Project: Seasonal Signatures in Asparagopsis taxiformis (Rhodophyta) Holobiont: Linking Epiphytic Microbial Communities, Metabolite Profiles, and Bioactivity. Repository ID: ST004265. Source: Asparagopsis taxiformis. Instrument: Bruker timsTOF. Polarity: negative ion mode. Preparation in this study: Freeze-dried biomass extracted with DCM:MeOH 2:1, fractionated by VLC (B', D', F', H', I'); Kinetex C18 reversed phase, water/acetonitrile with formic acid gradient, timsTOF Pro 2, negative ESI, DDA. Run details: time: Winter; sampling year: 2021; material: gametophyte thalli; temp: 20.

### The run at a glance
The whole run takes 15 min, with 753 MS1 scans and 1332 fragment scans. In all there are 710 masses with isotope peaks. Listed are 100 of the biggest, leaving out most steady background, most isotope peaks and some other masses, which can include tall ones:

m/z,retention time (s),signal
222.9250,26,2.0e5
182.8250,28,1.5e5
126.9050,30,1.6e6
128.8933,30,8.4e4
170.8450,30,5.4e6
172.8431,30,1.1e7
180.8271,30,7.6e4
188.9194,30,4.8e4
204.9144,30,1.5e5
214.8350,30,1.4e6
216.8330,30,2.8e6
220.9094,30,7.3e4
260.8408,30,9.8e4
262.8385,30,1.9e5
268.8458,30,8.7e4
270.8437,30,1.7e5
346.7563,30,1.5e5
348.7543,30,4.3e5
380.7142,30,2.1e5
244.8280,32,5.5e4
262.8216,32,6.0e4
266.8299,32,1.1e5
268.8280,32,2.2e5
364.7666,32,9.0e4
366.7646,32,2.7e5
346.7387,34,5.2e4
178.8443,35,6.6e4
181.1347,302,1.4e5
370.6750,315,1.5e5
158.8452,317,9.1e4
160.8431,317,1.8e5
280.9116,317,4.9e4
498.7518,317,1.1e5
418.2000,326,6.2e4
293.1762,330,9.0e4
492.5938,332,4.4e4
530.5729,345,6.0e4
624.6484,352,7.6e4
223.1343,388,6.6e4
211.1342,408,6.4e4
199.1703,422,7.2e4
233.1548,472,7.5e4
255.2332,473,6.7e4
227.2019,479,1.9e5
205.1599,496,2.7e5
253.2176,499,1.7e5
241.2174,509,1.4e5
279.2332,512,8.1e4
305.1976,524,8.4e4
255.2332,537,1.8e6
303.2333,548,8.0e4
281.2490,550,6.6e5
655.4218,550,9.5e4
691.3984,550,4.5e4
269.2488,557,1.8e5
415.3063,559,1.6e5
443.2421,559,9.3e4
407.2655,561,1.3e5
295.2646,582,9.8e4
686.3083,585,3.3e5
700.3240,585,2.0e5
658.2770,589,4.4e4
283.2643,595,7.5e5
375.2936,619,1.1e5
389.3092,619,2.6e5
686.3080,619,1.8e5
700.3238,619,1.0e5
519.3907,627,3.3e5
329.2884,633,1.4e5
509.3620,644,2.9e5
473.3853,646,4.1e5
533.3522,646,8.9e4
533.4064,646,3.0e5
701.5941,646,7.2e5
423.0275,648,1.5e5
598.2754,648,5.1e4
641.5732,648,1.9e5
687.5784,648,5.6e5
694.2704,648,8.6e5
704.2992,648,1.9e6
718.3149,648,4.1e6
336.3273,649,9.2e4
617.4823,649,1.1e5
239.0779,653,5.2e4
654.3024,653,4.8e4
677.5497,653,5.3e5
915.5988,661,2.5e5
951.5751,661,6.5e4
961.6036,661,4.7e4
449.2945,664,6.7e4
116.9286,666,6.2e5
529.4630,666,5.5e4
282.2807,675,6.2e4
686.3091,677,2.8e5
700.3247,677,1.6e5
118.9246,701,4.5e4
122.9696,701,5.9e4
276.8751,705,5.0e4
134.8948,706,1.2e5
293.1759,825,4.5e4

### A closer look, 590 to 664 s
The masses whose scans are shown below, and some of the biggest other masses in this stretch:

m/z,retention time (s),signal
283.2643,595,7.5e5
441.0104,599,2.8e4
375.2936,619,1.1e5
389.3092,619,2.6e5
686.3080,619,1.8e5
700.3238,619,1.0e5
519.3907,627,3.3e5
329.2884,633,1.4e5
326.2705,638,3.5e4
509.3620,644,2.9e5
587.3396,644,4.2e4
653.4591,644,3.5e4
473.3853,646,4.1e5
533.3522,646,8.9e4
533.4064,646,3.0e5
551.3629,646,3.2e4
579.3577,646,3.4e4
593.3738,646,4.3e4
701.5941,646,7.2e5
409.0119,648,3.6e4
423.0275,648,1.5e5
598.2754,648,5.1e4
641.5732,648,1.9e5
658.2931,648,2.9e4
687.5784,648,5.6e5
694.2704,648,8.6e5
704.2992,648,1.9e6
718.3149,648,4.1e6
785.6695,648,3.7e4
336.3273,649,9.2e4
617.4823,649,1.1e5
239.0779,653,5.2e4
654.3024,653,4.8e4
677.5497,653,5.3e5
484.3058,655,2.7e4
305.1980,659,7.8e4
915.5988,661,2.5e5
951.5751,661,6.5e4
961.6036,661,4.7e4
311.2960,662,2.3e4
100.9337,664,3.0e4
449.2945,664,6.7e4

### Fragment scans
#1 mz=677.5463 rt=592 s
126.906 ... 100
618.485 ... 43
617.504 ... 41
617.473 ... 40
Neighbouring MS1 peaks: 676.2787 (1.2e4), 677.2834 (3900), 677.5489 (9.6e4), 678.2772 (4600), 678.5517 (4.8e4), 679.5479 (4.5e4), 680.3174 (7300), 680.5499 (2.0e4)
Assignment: Likely inorganic or metal-containing ion. This scan alone may not settle the call.

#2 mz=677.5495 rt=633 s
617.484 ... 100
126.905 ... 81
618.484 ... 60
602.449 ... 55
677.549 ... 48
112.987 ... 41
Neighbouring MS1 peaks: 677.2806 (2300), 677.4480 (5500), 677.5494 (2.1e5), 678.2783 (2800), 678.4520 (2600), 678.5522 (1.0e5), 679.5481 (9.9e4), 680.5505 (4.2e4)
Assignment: Likely inorganic or metal-containing ion. This scan alone may not settle the call.

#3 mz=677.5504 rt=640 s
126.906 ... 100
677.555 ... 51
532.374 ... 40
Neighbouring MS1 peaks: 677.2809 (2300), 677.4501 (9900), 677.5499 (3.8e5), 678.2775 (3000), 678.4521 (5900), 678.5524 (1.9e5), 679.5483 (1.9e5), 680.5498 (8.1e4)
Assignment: Likely inorganic or metal-containing ion. This scan alone may not settle the call.

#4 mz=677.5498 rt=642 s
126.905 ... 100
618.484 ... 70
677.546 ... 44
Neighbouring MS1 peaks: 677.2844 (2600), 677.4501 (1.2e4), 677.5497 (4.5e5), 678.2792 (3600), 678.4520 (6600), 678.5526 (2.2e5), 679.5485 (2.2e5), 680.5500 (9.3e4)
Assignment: Likely inorganic or metal-containing ion. This scan alone may not settle the call.

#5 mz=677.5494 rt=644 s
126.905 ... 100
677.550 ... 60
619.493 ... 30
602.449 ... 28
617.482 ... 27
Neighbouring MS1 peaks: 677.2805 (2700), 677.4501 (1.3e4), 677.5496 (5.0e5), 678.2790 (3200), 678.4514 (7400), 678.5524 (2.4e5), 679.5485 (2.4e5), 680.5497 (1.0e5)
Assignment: Likely inorganic or metal-containing ion. This scan alone may not settle the call.

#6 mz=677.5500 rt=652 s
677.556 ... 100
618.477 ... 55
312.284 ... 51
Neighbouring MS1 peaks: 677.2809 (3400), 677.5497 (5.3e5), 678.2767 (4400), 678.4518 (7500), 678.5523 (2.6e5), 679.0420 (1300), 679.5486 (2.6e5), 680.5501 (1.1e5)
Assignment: Likely inorganic or metal-containing ion. This scan alone may not settle the call.

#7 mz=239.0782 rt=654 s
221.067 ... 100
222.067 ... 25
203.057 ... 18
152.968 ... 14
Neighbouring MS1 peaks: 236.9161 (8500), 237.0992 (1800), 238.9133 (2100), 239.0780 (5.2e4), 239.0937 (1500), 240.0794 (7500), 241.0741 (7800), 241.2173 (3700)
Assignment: C8H15O8-; most likely C8H16O8 as [M-H]-. No structure assigned. This scan alone may not settle the call.
Chance of each structure for C8H16O8 [M-H]-: 3,4,5,6,7,8-hexahydroxyoctanoic acid, O=C(O)CC(O)C(O)C(O)C(O)C(O)CO (5%); cyclooctane-1,2,3,4,5,6,7,8-octol, OC1C(O)C(O)C(O)C(O)C(O)C(O)C1O (5%); 2,4,5,6,7,8-hexahydroxyoctanoic acid, O=C(O)C(O)CC(O)C(O)C(O)C(O)CO (in silico) (3%); none of these (87%)
Annotated peaks: 221.067: C8H13O7- (H2O lost); 203.057: C8H11O6- (2 H2O lost)

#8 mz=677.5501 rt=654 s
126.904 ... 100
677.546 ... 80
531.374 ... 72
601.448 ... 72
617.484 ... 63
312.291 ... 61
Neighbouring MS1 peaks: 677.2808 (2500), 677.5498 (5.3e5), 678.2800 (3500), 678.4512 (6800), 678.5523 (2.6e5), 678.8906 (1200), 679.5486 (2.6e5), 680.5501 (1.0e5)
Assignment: Likely inorganic or metal-containing ion. This scan alone may not settle the call.

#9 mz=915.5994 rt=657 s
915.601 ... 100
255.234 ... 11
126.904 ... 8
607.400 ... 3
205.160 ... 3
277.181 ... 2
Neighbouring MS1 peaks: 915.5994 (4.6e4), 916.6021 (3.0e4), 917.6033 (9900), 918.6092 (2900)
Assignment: Tentative composition C56H83O10-. This scan alone may not settle the call.

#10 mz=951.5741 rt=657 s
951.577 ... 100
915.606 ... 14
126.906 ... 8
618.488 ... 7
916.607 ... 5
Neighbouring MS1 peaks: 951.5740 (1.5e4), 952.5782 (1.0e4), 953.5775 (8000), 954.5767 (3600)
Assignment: Appears at about the same time as scan 9, and the two masses fit one molecule, C56H84O10, as [M-H]- there and [M+Cl]- here. So this ion is probably C56H84ClO10-.

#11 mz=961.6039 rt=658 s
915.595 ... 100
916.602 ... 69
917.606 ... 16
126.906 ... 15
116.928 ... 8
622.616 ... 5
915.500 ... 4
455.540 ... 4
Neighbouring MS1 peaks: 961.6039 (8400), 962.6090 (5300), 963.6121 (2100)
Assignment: Elutes with scan 9, and together they fit one molecule, C56H84O10, as [M-H]- there and [M+HCOO]- here. Going by this scan only: Tentative composition C50H90O15P-.
Annotated peaks: 916.602: C49H89O13P-•; 915.595: C49H88O13P- (CH2O2 lost)

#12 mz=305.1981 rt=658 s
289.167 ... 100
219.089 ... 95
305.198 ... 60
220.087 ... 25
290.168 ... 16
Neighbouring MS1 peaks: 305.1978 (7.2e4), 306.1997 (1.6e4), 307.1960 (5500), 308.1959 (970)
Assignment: Tentative composition C15H29O6-. This scan alone may not settle the call.

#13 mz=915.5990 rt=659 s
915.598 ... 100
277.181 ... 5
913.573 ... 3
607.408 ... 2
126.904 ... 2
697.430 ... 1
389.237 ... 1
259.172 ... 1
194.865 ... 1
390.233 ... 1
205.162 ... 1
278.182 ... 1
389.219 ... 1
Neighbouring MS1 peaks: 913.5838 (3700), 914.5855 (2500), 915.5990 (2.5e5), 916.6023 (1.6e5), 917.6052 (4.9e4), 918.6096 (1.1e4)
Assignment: Tentative composition C56H83O10-. This scan alone may not settle the call.

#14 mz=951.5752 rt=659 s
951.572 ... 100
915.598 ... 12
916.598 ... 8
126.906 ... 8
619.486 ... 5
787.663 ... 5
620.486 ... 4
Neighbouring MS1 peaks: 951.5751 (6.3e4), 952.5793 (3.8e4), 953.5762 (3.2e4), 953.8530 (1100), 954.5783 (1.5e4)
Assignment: Comes out with scan 9, and together they fit one molecule, C56H84O10, as [M-H]- there and [M+Cl]- here. So this ion is probably C56H84ClO10-.
Annotated peaks: 951.572: C56H84ClO10- precursor; 915.598: C56H83O10- (HCl lost); 619.486: C39H68ClO3-

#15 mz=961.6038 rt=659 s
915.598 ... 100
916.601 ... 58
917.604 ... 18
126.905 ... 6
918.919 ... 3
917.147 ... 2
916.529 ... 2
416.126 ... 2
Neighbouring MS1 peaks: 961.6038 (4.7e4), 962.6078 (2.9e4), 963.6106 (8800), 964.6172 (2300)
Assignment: Appears at about the same time as scan 14, and together they fit one molecule, C56H84O10, as [M+Cl]- there and [M+HCOO]- here. Without that clue: Tentative composition C50H90O15P-.
Annotated peaks: 915.598: C49H88O13P- (CH2O2 lost)

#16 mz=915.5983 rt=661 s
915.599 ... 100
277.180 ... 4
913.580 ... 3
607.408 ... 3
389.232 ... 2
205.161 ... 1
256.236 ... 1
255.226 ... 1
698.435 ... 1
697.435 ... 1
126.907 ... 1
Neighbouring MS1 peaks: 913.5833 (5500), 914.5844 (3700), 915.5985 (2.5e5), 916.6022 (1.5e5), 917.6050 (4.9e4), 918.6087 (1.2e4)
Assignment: Elutes with scan 14, and together they fit one molecule, C56H84O10, as [M+Cl]- there and [M-H]- here. So this ion is probably C56H83O10-.

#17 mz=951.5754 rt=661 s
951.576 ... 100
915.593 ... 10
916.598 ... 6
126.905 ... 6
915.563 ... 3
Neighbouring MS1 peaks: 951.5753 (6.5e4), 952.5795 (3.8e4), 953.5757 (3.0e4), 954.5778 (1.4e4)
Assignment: Elutes with scan 9, and together they fit one molecule, C56H84O10, as [M-H]- there and [M+Cl]- here. So this ion is probably C56H84ClO10-.

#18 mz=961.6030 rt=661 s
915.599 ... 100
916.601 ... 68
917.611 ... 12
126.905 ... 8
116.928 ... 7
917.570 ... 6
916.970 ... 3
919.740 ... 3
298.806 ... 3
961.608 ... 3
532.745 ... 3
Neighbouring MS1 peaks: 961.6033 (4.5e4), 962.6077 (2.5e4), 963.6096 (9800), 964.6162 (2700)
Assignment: Comes out with scan 14, and together they fit one molecule, C56H84O10, as [M+Cl]- there and [M+HCOO]- here. Going by this scan only: Tentative composition C50H90O15P-.
Annotated peaks: 961.608: C50H90O15P- precursor; 917.611: C49H90O13P- (CO2 lost); 915.599: C49H88O13P- (CH2O2 lost)

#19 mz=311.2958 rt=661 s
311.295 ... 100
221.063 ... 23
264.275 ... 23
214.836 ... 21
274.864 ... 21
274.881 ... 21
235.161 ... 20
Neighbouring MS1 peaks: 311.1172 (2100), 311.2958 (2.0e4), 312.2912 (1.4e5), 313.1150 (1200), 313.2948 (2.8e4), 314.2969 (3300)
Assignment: Tentative composition C20H39O2-.

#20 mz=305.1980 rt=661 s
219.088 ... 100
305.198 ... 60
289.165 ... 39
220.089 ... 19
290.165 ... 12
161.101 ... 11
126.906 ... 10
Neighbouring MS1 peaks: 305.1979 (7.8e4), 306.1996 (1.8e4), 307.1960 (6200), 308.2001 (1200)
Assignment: Tentative composition C15H29O6-. This scan alone may not settle the call.
Annotated peaks: 305.198: C15H29O6- precursor; 289.165: C14H25O6- (CH4 lost); 219.088: C9H15O6- (C6H14 lost)

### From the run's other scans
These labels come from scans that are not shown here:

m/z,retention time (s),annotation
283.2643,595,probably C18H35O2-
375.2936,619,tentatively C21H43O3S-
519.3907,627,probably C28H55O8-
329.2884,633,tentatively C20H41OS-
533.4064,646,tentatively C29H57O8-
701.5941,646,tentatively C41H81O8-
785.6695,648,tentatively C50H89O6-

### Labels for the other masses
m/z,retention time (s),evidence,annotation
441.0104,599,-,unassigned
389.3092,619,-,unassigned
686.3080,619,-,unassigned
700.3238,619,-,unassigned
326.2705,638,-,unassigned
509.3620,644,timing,probably [M+Cl]- of the molecule that gives 533.4064 (tentatively C27H54O6)
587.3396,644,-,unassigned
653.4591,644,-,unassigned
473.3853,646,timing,probably [M-H]- of the molecule that gives 533.4064 (tentatively C27H54O6)
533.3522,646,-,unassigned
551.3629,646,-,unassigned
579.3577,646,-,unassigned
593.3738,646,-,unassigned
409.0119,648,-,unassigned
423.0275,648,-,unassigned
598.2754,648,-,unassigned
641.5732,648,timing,probably [M-H]- of the molecule that gives 701.5941 (tentatively C39H78O6)
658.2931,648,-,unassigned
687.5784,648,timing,probably [M+HCOO]- of the molecule that gives 701.5941 (tentatively C39H78O6)
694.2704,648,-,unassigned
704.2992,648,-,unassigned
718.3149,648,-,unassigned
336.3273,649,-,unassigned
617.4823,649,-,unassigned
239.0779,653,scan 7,probably C8H16O8 [M-H]-
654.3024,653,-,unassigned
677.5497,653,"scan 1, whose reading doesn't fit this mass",unassigned
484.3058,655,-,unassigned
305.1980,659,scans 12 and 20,tentatively C15H29O6-
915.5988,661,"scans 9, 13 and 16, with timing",probably [M-H]- of the molecule that gives 951.5751 (C56H84O10)
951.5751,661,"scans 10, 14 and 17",probably C56H84O10 [M+Cl]-
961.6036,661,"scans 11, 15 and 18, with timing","tentatively C50H90O15P-, though it may just be [M+HCOO]- of the molecule that gives 951.5751 (C56H84O10)"
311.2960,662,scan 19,tentatively C20H39O2-
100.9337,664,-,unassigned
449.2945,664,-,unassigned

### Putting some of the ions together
- At 646 s, 3 masses probably come from one molecule, C39H78O6: 701.5941 [M+CH3COO]-, 641.5732 [M-H]- and 687.5784 [M+HCOO]-.
- At 646 s, 3 masses probably come from one molecule, C27H54O6: 533.4064 [M+CH3COO]-, 473.3853 [M-H]- and 509.3620 [M+Cl]-.
- At 661 s, 2 masses probably come from one molecule, C56H84O10: 951.5751 [M+Cl]- and 915.5988 [M-H]-.